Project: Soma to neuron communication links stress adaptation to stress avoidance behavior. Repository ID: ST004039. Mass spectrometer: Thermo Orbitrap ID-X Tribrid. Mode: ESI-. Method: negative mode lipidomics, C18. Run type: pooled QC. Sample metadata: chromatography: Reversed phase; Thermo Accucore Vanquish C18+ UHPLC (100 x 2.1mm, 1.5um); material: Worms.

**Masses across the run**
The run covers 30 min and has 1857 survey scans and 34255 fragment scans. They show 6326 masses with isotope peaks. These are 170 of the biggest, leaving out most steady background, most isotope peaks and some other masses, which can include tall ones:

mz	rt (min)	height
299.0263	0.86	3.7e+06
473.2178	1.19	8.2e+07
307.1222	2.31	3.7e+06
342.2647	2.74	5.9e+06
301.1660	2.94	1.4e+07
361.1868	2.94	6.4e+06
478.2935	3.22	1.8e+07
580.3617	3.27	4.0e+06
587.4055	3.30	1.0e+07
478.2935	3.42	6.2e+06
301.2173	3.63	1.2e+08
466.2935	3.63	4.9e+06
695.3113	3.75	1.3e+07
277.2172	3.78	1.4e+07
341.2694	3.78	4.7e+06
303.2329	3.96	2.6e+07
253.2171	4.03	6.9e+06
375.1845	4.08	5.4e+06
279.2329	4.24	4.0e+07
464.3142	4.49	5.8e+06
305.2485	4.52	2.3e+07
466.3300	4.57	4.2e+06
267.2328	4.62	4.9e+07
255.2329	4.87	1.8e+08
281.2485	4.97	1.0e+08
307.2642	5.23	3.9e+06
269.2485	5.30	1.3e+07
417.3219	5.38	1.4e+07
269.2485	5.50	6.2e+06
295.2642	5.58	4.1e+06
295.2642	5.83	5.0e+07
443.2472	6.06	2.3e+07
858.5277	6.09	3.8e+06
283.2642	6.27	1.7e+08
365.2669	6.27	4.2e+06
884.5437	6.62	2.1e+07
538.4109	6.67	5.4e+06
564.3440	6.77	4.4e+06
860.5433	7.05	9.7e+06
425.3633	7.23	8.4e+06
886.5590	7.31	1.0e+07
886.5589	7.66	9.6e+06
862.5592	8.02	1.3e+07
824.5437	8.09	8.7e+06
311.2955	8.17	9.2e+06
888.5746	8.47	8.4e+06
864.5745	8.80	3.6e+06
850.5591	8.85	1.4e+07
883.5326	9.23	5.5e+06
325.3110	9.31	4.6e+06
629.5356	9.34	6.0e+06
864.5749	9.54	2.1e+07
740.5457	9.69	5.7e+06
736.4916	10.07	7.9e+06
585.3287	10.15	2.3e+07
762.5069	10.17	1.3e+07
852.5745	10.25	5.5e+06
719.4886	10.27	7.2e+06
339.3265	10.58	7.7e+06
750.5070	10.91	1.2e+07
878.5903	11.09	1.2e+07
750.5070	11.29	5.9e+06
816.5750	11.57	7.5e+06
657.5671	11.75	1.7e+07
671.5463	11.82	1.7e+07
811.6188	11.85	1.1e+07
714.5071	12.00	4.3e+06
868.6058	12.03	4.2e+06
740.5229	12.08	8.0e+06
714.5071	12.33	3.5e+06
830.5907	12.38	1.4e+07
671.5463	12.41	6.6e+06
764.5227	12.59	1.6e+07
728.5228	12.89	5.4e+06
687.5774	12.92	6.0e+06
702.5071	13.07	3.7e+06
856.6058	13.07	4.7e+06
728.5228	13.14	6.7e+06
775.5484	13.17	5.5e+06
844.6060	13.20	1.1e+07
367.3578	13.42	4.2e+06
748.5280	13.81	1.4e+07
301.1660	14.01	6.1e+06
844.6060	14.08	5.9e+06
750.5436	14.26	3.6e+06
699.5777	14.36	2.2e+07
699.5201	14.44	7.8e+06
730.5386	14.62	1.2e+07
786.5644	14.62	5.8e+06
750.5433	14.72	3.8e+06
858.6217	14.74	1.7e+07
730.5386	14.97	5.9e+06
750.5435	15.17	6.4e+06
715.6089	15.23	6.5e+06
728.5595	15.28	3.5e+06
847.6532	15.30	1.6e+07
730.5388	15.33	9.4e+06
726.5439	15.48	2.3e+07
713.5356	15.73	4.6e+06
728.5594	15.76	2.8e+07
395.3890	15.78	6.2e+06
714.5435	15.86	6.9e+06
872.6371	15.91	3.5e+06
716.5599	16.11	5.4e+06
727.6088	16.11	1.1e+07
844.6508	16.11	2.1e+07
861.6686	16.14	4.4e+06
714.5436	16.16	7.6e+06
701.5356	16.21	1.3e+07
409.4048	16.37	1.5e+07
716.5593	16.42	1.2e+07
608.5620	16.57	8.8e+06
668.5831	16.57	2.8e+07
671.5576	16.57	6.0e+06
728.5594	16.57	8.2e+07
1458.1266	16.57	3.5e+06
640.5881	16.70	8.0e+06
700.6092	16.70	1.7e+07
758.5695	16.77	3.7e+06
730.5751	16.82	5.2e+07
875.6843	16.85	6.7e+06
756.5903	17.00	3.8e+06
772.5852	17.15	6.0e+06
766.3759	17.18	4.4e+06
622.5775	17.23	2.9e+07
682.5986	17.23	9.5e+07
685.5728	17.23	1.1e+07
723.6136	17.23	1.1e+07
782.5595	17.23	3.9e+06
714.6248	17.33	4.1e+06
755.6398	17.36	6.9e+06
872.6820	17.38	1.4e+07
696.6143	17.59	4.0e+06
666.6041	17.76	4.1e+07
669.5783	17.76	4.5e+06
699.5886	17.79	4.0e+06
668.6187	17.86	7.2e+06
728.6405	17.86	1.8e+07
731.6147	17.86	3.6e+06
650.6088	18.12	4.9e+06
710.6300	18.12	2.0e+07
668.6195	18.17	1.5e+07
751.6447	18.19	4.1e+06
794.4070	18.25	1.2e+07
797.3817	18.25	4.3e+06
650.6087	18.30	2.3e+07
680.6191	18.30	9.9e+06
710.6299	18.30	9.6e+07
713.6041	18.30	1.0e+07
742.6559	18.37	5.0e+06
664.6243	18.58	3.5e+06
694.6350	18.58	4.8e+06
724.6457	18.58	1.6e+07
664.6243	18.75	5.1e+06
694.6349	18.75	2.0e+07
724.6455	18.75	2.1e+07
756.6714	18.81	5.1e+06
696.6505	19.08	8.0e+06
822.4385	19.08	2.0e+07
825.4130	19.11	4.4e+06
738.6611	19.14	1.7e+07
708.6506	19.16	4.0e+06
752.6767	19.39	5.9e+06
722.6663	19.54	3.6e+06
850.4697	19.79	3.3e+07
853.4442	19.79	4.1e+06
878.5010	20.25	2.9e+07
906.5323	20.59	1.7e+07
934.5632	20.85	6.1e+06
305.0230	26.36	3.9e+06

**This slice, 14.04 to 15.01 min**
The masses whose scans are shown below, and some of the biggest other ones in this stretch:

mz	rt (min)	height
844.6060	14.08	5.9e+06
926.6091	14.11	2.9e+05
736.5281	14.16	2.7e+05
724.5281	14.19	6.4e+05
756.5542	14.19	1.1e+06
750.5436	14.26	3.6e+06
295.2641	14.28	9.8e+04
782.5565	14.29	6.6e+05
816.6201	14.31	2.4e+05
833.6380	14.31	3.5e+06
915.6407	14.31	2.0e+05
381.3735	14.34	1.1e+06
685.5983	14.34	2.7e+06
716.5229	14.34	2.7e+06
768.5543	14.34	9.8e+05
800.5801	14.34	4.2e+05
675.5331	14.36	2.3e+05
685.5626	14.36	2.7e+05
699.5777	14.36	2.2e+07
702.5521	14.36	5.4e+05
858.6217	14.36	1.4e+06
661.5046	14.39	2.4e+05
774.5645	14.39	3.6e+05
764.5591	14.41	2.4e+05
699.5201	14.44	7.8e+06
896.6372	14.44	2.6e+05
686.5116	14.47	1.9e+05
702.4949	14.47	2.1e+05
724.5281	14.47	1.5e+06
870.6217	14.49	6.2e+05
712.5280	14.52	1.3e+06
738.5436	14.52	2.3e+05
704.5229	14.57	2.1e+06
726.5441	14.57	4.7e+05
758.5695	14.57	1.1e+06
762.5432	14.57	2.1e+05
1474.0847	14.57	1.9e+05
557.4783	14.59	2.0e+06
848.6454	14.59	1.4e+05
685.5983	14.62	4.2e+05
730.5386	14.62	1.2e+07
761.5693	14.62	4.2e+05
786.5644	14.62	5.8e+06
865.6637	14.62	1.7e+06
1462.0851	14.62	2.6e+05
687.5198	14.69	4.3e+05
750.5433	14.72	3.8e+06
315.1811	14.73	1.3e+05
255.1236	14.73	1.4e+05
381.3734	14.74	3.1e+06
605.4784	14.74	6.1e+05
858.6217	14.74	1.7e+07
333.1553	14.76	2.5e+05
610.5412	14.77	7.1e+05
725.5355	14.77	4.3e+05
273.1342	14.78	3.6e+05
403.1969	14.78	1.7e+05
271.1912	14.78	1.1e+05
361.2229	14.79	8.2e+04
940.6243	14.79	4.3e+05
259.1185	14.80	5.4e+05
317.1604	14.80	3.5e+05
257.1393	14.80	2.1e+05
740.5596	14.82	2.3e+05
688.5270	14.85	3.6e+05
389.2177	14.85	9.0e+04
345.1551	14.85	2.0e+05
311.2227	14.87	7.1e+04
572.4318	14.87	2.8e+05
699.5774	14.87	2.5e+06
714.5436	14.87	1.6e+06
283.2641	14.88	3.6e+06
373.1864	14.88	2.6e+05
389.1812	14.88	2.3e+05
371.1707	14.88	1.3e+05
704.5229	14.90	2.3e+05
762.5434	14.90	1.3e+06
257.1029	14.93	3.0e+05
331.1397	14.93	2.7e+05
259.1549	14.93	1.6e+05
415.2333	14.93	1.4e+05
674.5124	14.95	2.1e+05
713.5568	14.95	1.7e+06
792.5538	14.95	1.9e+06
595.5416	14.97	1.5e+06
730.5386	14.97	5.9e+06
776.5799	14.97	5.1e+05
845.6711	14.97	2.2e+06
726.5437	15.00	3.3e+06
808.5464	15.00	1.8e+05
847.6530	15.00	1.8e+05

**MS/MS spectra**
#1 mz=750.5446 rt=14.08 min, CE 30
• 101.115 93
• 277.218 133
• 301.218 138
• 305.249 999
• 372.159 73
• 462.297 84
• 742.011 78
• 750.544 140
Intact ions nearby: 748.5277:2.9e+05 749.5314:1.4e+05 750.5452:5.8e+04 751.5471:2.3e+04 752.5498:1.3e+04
Likely formula C43H78NO7P ([M-H]-, ion C43H77NO7P-). Estimated probability 0.86. Likely class: Glycerophospholipids. This scan alone may not settle the call.
Fragment ions:
- 277.218 C18H29O2-
- 301.218 C20H29O2-
- 305.249 C20H33O2-
- 750.544 C43H77NO7P- (precursor)

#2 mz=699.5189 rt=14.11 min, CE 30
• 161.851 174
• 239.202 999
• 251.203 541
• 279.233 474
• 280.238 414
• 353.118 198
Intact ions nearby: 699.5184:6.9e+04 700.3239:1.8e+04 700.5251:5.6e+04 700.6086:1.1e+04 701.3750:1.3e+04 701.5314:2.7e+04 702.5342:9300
Ion formula probably C43H71O7-. This scan alone may not settle the call. Estimated probability 0.73.
Fragment ions:
- 239.202 C15H27O2-
- 279.233 C18H31O2-

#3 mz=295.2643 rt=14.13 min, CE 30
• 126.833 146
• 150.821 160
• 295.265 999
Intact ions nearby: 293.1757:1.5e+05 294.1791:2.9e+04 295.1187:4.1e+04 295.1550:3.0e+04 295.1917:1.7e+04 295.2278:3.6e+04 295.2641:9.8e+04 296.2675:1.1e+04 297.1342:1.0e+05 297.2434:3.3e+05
Ion formula probably C19H35O2-. Possibly formed in the source. The spectrum may be mixed.

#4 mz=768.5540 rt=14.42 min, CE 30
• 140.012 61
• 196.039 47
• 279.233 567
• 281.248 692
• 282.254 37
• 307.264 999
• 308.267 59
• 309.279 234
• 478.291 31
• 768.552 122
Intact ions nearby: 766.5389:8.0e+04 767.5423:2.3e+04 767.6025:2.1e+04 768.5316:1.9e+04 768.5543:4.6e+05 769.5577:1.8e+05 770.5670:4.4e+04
[M-H]- of PE 38:3, C43H80NO8P (rule-based lipid annotation).
Fragment ions:
- 140.012 C2H7NO4P-
- 196.039 C5H11NO5P-
- 279.233 C18H31O2-
- 281.248 C18H33O2-
- 307.264 C20H35O2-
- 309.279 C20H37O2-
- 768.552 C43H79NO8P- (precursor)

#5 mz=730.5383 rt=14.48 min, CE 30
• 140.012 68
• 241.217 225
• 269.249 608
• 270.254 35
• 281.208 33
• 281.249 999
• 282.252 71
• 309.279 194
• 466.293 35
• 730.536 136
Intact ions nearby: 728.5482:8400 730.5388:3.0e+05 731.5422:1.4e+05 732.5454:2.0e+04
Level 3: PE 17:0_18:1 | C40H78NO8P | [M-H]-.
Fragment ions:
- 140.012 C2H7NO4P-
- 241.217 C15H29O2-
- 269.249 C17H33O2-
- 281.249 C18H33O2-
- 309.279 C20H37O2-
- 730.536 C40H77NO8P- (precursor)

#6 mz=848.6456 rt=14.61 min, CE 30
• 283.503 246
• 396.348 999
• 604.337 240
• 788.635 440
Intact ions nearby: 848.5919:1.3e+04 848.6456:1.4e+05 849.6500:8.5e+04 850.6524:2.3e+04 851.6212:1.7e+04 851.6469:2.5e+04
Likely the lipid HexCer 38:0;O4 (C44H87NO10, [M+CH3COO]-). Estimated probability 0.72.
Fragment ions:
- 396.348 C24H46NO3-

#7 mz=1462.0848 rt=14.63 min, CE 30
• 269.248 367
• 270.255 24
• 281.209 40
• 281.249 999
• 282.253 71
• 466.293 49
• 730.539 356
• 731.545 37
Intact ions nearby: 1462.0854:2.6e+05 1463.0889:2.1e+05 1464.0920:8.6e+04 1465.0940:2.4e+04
Comes out with scan 5, and the two masses fit one molecule, C40H78NO8P, as [M-H]- there and [2M-H]- here. So this ion is probably C80H155N2O16P2-.
Fragment ions:
- 269.248 C17H33O2-
- 281.209 C12H29N2O5-
- 281.249 C18H33O2-

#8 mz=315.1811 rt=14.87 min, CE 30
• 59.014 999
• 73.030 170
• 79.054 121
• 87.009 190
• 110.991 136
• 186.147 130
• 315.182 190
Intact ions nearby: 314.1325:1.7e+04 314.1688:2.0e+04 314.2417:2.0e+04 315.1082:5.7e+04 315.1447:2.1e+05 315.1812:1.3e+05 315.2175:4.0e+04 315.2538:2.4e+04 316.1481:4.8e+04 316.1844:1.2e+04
The ion is C16H27O6-. Estimated probability 0.99.
Fragment ions:
- 59.014 C2H3O2-
- 73.030 C3H5O2-
- 87.009 C3H3O3-
- 315.182 C16H27O6- (precursor)

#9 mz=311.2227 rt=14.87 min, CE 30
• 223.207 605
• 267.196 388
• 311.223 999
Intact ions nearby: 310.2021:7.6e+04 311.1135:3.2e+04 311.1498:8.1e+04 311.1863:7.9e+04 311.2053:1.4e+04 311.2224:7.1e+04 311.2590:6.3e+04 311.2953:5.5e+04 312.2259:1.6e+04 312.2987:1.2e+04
The ion is C18H31O4-. Estimated probability 0.98.
Fragment ions:
- 223.207 C15H27O- loss of C3H4O3
- 267.196 C16H27O3- loss of C2H4O
- 311.223 C18H31O4- (precursor)

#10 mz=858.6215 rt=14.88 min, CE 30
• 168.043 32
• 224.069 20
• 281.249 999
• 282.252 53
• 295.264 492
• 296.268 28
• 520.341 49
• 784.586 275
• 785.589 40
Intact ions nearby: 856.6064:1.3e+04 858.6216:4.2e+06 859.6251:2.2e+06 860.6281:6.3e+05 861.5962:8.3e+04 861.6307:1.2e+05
The fragments point to phosphatidylcholine: PC 18:1_19:1, C45H86NO8P, [M+CH3COO]-.
Fragment ions:
- 281.249 C18H33O2-
- 295.264 C19H35O2-
- 520.341 C26H51NO7P-
- 784.586 C44H83NO8P- loss of C3H6O2

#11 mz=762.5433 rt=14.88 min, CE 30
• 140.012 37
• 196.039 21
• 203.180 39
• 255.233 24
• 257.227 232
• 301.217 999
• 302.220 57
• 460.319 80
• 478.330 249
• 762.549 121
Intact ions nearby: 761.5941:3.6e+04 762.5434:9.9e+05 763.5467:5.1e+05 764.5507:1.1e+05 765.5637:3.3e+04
The ion is C44H77NO7P-. Estimated probability 0.99. Likely class: Glycerophospholipids.
Fragment ions:
- 257.227 C19H29-
- 301.217 C20H29O2-
- 460.319 C24H47NO5P-
- 478.330 C24H49NO6P-
- 762.549 C44H77NO7P- (precursor)

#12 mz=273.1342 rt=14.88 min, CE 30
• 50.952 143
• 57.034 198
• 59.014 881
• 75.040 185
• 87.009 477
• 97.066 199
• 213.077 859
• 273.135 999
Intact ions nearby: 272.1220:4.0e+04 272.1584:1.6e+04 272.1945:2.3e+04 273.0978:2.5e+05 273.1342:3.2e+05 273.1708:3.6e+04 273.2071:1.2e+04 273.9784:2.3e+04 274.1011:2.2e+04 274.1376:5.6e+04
The ion is C13H21O6-. Estimated probability 1.00.
Fragment ions:
- 57.034 C3H5O-
- 59.014 C2H3O2-
- 87.009 C3H3O3-
- 97.066 C6H9O-
- 213.077 C10H13O5- loss of C3H8O
- 273.135 C13H21O6- (precursor)

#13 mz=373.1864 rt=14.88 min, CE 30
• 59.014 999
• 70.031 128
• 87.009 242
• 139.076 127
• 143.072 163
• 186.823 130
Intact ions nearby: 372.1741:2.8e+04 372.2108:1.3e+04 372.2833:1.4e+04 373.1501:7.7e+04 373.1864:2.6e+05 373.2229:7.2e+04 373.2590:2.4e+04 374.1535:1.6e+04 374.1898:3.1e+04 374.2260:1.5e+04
The ion is C18H29O8-. Estimated probability 0.98.
Fragment ions:
- 59.014 C2H3O2-
- 87.009 C3H3O3-
- 139.076 C8H11O2-
- 143.072 C7H11O3-

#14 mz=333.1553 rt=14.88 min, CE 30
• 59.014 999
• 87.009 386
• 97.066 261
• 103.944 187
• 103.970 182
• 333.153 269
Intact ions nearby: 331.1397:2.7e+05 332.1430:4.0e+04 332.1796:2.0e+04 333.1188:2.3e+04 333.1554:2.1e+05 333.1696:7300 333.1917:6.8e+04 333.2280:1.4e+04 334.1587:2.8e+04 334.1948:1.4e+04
Ion formula probably C15H25O8-. Estimated probability 0.85.
Fragment ions:
- 59.014 C2H3O2-
- 87.009 C3H3O3-
- 97.066 C6H9O-
- 333.153 C15H25O8- (precursor)

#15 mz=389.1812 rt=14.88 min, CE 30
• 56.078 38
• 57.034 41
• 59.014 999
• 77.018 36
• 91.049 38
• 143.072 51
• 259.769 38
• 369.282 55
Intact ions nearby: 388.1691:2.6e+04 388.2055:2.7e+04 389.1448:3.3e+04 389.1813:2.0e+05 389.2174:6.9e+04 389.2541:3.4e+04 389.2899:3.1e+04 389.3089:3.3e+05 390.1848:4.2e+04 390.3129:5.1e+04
The ion is C18H29O9-. Estimated probability 0.99.
Fragment ions:
- 57.034 C3H5O-
- 59.014 C2H3O2-
- 143.072 C7H11O3-

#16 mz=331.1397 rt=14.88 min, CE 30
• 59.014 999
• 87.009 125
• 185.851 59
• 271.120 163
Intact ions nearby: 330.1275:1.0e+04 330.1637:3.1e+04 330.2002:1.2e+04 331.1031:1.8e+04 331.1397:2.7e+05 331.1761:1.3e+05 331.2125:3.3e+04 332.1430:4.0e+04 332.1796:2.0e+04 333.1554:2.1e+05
The ion is C15H23O8-. Estimated probability 0.99.
Fragment ions:
- 59.014 C2H3O2-
- 87.009 C3H3O3-
- 271.120 C13H19O6- loss of C2H4O2

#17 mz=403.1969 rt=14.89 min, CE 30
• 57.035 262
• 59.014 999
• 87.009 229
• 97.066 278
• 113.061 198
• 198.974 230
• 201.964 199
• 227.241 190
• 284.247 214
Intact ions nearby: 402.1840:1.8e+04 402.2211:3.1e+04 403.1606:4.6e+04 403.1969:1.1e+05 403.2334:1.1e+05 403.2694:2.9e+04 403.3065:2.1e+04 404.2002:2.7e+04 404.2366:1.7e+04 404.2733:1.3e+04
The ion is C19H31O9-. Estimated probability 1.00.
Fragment ions:
- 57.035 C3H5O-
- 59.014 C2H3O2-
- 87.009 C3H3O3-
- 97.066 C6H9O-
- 113.061 C6H9O2-

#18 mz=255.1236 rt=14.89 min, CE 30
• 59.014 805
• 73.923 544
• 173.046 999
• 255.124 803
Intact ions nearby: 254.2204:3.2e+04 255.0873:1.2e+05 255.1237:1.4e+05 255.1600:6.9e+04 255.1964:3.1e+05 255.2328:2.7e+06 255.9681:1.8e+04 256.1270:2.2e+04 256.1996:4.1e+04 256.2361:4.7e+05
The ion is C13H19O5-. Estimated probability 1.00.
Fragment ions:
- 59.014 C2H3O2-
- 173.046 C7H9O5- loss of C6H10
- 255.124 C13H19O5- (precursor)

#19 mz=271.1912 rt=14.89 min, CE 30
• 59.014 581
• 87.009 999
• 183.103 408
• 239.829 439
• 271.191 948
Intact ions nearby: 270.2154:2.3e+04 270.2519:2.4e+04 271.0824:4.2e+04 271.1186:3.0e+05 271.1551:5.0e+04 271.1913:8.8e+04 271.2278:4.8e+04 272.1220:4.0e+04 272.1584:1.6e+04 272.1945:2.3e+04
The ion is C15H27O4-. Estimated probability 0.99.
Fragment ions:
- 59.014 C2H3O2-
- 87.009 C3H3O3-
- 183.103 C10H15O3- loss of C5H12O
- 271.191 C15H27O4- (precursor)

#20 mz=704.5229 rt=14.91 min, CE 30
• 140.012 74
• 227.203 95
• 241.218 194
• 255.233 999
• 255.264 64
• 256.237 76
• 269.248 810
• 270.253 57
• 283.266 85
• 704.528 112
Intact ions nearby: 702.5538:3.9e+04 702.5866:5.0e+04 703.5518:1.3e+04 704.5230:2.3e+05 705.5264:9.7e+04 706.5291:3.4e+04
Level 3: PE 16:0_17:0 | C38H76NO8P | [M-H]-. Branching and the place of the chain on the backbone are not determined.
Fragment ions:
- 140.012 C2H7NO4P-
- 241.218 C15H29O2-
- 255.233 C16H31O2-
- 269.248 C17H33O2-
- 704.528 C38H75NO8P- (precursor)

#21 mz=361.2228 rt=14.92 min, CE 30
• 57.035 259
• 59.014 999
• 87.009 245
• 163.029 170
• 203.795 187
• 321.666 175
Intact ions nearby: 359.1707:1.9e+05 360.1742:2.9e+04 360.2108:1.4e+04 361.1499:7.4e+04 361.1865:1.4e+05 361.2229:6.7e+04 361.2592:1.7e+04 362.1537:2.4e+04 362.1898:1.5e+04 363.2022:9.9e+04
The ion is C18H33O7-. Estimated probability 0.97.
Fragment ions:
- 57.035 C3H5O-
- 59.014 C2H3O2-
- 87.009 C3H3O3-

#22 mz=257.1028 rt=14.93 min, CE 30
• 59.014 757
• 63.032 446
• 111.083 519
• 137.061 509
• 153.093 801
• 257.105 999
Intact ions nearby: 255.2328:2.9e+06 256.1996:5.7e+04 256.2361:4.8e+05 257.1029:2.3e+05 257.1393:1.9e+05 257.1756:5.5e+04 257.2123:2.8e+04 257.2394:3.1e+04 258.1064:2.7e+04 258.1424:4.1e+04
The ion is C12H17O6-. Estimated probability 0.98.
Possible structures for C12H18O6 [M-H]- (probability):
- COC(=O)CC(CC=C(C)C)(OC(C)=O)C(=O)O: 0.18
- diacetyl octanedioate, CC(=O)OC(=O)CCCCCCC(=O)OC(C)=O: 0.04
- 3,5-diacetyloxy-4-methylcyclohexane-1-carboxylic acid, CC(=O)OC1CC(C(=O)O)CC(OC(C)=O)C1C: 0.03
- none of these: 0.75
Fragment ions:
- 59.014 C2H3O2-
- 137.061 C8H9O2-
- 153.093 C9H13O2-
- 257.105 C12H17O6- (precursor)

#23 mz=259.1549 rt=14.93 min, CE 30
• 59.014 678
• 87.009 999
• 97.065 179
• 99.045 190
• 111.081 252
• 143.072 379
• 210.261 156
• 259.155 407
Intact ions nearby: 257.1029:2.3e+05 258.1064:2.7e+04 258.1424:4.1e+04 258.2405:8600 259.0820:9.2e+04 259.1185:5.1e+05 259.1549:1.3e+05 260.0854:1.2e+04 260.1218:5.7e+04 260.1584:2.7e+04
The ion is C13H23O5-. Estimated probability 1.00.
Fragment ions:
- 59.014 C2H3O2-
- 87.009 C3H3O3-
- 97.065 C6H9O-
- 99.045 C5H7O2-
- 111.081 C7H11O-
- 259.155 C13H23O5- (precursor)

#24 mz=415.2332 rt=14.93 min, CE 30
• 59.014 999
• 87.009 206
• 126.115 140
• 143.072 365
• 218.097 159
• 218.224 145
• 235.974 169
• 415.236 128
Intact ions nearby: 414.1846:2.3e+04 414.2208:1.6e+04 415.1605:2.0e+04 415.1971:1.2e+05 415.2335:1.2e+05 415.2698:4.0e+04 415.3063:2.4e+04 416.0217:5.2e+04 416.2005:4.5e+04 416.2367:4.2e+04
The ion is C21H35O8-. Estimated probability 0.98.
Fragment ions:
- 59.014 C2H3O2-
- 87.009 C3H3O3-
- 143.072 C7H11O3-
- 415.236 C21H35O8- (precursor)

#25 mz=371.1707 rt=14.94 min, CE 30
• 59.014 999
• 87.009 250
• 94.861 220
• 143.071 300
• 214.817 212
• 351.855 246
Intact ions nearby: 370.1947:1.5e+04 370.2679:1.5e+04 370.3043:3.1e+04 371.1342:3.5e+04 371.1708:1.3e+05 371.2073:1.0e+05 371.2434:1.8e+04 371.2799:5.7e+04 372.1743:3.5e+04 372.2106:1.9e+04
The ion is C18H27O8-. Estimated probability 0.98.
Fragment ions:
- 59.014 C2H3O2-
- 87.009 C3H3O3-
- 143.071 C7H11O3-

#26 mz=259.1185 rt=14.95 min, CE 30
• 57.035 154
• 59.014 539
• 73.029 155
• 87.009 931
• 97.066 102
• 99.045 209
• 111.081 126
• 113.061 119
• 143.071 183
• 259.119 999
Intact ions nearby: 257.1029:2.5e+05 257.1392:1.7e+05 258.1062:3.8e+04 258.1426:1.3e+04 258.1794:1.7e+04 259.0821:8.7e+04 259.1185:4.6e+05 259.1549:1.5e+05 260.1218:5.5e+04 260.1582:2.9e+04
The ion is C12H19O6-. Estimated probability 0.99.
Fragment ions:
- 57.035 C3H5O-
- 59.014 C2H3O2-
- 73.029 C3H5O2-
- 87.009 C3H3O3-
- 97.066 C6H9O-
- 99.045 C5H7O2-
- 111.081 C7H11O-
- 113.061 C6H9O2-
- 143.071 C7H11O3-
- 259.119 C12H19O6- (precursor)

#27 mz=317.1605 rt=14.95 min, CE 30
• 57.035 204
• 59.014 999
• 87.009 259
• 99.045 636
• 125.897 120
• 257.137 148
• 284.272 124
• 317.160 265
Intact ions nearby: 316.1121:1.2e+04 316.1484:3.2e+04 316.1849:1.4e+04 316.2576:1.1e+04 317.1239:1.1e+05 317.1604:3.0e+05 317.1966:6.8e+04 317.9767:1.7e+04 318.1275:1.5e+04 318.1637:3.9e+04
The ion is C15H25O7-. Estimated probability 0.92.
Fragment ions:
- 57.035 C3H5O-
- 59.014 C2H3O2-
- 87.009 C3H3O3-
- 99.045 C5H7O2-
- 317.160 C15H25O7- (precursor)

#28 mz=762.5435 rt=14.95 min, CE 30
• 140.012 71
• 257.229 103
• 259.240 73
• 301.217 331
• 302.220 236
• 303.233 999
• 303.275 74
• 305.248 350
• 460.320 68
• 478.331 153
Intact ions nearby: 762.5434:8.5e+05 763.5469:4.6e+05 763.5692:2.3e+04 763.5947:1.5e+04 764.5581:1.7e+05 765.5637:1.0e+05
Likely formula C44H78NO7P ([M-H]-, ion C44H77NO7P-). Estimated probability 0.96. Likely class: Glycerophospholipids.
Fragment ions:
- 140.012 C2H7NO4P-
- 301.217 C20H29O2-
- 303.233 C20H31O2-
- 305.248 C20H33O2-
- 460.320 C24H47NO5P-
- 478.331 C24H49NO6P-

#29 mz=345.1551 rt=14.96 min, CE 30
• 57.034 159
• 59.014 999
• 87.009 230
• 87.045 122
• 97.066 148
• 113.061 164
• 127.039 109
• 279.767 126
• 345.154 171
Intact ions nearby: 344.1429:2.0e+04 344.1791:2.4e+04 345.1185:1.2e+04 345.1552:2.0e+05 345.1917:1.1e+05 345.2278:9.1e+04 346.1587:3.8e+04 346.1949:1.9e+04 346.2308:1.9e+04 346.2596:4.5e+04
The ion is C16H25O8-. Estimated probability 0.97.
Fragment ions:
- 57.034 C3H5O-
- 59.014 C2H3O2-
- 87.009 C3H3O3-
- 87.045 C4H7O2-
- 97.066 C6H9O-
- 113.061 C6H9O2-
- 127.039 C6H7O3-
- 345.154 C16H25O8- (precursor)

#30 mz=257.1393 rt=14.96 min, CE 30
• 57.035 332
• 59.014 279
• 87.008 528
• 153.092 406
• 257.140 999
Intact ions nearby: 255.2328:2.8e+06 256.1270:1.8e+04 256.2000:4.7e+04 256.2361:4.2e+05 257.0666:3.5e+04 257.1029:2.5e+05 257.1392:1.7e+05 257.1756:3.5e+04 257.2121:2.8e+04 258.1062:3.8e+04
The ion is C13H21O5-. Estimated probability 0.99.
Fragment ions:
- 57.035 C3H5O-
- 59.014 C2H3O2-
- 87.008 C3H3O3-
- 153.092 C9H13O2-
- 257.140 C13H21O5- (precursor)

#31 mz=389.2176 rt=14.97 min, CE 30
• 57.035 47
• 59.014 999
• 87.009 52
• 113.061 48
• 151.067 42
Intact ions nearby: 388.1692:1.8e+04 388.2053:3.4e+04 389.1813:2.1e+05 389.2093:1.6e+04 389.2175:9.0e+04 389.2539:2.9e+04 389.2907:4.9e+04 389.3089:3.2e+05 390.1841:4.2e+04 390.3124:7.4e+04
The ion is C19H33O8-. Estimated probability 0.95.
Fragment ions:
- 57.035 C3H5O-
- 59.014 C2H3O2-
- 87.009 C3H3O3-
- 113.061 C6H9O2-

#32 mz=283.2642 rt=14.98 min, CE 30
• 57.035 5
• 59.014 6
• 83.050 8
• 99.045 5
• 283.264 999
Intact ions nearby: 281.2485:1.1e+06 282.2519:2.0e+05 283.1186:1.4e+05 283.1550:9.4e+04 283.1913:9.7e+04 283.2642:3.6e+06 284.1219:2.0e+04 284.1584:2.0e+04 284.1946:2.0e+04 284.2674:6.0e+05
The ion is C18H35O2-. Possibly formed in the source. Estimated probability 0.99.
Fragment ions:
- 57.035 C3H5O-
- 59.014 C2H3O2-
- 83.050 C5H7O-
- 99.045 C5H7O2-
- 283.264 C18H35O2- (precursor)

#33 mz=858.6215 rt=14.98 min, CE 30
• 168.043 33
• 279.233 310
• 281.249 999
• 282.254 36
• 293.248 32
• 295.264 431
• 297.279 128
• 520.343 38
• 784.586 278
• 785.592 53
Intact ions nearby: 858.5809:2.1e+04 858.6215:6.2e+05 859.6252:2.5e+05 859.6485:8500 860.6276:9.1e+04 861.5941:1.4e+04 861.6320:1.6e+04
Lipid: PC 18:1_19:1 (C45H86NO8P, [M+CH3COO]-). Double-bond positions are not determined.
Fragment ions:
- 279.233 C18H31O2-
- 281.249 C18H33O2-
- 295.264 C19H35O2-
- 297.279 C19H37O2-
- 784.586 C44H83NO8P- loss of C3H6O2

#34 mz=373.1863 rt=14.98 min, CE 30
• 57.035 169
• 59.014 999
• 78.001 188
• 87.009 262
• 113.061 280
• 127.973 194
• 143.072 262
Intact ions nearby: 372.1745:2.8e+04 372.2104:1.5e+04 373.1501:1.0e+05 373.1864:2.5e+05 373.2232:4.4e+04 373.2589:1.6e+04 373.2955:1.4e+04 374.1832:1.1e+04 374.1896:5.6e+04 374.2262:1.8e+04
The ion is C18H29O8-. Estimated probability 0.98.
Fragment ions:
- 57.035 C3H5O-
- 59.014 C2H3O2-
- 87.009 C3H3O3-
- 113.061 C6H9O2-
- 143.072 C7H11O3-

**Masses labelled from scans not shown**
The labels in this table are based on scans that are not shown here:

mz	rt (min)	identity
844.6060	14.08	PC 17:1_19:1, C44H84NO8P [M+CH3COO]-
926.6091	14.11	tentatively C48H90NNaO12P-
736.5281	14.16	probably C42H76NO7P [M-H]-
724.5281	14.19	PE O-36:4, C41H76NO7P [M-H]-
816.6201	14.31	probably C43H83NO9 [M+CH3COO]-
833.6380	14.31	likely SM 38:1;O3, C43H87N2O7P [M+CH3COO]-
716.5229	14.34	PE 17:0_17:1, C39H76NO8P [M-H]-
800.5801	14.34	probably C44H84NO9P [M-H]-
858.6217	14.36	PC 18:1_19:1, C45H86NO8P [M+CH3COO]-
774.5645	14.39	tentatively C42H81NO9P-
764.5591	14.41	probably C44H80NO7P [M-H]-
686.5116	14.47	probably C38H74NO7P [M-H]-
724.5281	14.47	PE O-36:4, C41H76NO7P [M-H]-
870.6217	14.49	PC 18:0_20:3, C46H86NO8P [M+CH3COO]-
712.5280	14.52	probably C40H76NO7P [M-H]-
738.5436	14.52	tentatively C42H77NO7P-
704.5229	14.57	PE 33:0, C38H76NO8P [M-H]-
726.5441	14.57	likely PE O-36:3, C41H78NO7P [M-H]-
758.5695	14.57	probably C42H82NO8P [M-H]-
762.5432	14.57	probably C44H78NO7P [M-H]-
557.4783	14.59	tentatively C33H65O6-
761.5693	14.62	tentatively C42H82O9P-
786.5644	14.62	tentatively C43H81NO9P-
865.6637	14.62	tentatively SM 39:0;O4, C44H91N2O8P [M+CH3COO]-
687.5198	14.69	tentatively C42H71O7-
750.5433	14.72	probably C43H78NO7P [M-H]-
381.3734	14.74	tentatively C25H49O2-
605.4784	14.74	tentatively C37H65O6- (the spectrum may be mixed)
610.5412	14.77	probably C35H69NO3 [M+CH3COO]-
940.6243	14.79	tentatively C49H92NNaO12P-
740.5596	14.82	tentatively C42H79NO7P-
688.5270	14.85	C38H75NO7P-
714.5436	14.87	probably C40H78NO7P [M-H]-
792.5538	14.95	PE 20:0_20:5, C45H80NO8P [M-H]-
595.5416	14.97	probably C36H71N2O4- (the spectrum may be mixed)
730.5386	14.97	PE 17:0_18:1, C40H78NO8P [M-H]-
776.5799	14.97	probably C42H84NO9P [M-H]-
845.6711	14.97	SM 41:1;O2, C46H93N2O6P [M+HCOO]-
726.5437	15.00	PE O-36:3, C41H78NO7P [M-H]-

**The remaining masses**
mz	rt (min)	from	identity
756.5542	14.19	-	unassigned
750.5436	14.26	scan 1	probably C43H78NO7P [M-H]-
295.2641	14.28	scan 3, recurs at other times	tentatively C19H35O2- (the spectrum may be mixed) (perhaps background, or a peak's tail)
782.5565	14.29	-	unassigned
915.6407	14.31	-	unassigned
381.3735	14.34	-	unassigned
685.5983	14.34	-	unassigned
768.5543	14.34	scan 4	PE 38:3, C43H80NO8P [M-H]-
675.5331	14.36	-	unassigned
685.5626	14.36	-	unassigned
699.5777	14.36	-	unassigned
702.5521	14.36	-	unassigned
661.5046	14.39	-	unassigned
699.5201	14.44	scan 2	tentatively C43H71O7-
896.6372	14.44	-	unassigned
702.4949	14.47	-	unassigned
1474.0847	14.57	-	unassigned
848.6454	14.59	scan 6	likely HexCer 38:0;O4, C44H87NO10 [M+CH3COO]-
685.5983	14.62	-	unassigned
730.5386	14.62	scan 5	PE 17:0_18:1, C40H78NO8P [M-H]-
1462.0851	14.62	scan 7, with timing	probably [2M-H]- of the molecule that gives 730.5386 (PE 17:0_18:1)
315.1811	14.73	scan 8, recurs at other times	C16H27O6- (perhaps background, or a peak's tail)
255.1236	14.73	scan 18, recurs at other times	C13H19O5- (perhaps background, or a peak's tail)
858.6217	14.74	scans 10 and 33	PC 18:1_19:1, C45H86NO8P [M+CH3COO]-
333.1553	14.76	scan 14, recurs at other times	tentatively C15H25O8- (perhaps background, or a peak's tail)
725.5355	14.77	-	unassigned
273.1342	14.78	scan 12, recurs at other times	C13H21O6- (perhaps background, or a peak's tail)
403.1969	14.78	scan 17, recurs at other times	C19H31O9- (perhaps background, or a peak's tail)
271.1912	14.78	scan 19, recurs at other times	C15H27O4- (perhaps background, or a peak's tail)
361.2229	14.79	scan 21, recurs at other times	C18H33O7- (perhaps background, or a peak's tail)
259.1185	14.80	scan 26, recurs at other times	C12H19O6- (perhaps background, or a peak's tail)
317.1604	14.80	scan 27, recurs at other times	C15H25O7- (perhaps background, or a peak's tail)
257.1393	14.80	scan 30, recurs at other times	C13H21O5- (perhaps background, or a peak's tail)
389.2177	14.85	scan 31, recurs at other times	C19H33O8- (perhaps background, or a peak's tail)
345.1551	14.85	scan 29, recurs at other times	C16H25O8- (perhaps background, or a peak's tail)
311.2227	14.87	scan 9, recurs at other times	C18H31O4- (perhaps background, or a peak's tail)
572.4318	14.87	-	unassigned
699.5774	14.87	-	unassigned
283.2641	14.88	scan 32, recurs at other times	C18H35O2- (perhaps background, or a peak's tail)
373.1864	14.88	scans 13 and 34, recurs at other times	C18H29O8- (perhaps background, or a peak's tail)
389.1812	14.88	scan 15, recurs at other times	C18H29O9- (perhaps background, or a peak's tail)
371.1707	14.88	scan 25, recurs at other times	C18H27O8- (perhaps background, or a peak's tail)
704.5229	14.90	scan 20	PE 16:0_17:0, C38H76NO8P [M-H]-
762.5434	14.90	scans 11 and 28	probably C44H78NO7P [M-H]-
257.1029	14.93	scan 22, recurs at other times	C12H17O6- (perhaps background, or a peak's tail)
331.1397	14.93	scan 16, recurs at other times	C15H23O8- (perhaps background, or a peak's tail)
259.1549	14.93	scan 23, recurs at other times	C13H23O5- (perhaps background, or a peak's tail)
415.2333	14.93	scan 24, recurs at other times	C21H35O8- (perhaps background, or a peak's tail)
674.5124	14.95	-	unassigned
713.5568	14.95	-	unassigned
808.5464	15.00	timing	probably [M-H+CH3COONa]- of the molecule that gives 726.5437 (PE O-36:3)
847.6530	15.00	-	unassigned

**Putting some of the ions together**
- At 14.62 min, 2 masses probably come from one molecule, PE 17:0_18:1 (C40H78NO8P): 730.5386 [M-H]- and 1462.0851 [2M-H]-.
- At 15.00 min, 2 masses probably come from one molecule, PE O-36:3 (C41H78NO7P): 726.5437 [M-H]- and 808.5464 [M-H+CH3COONa]-.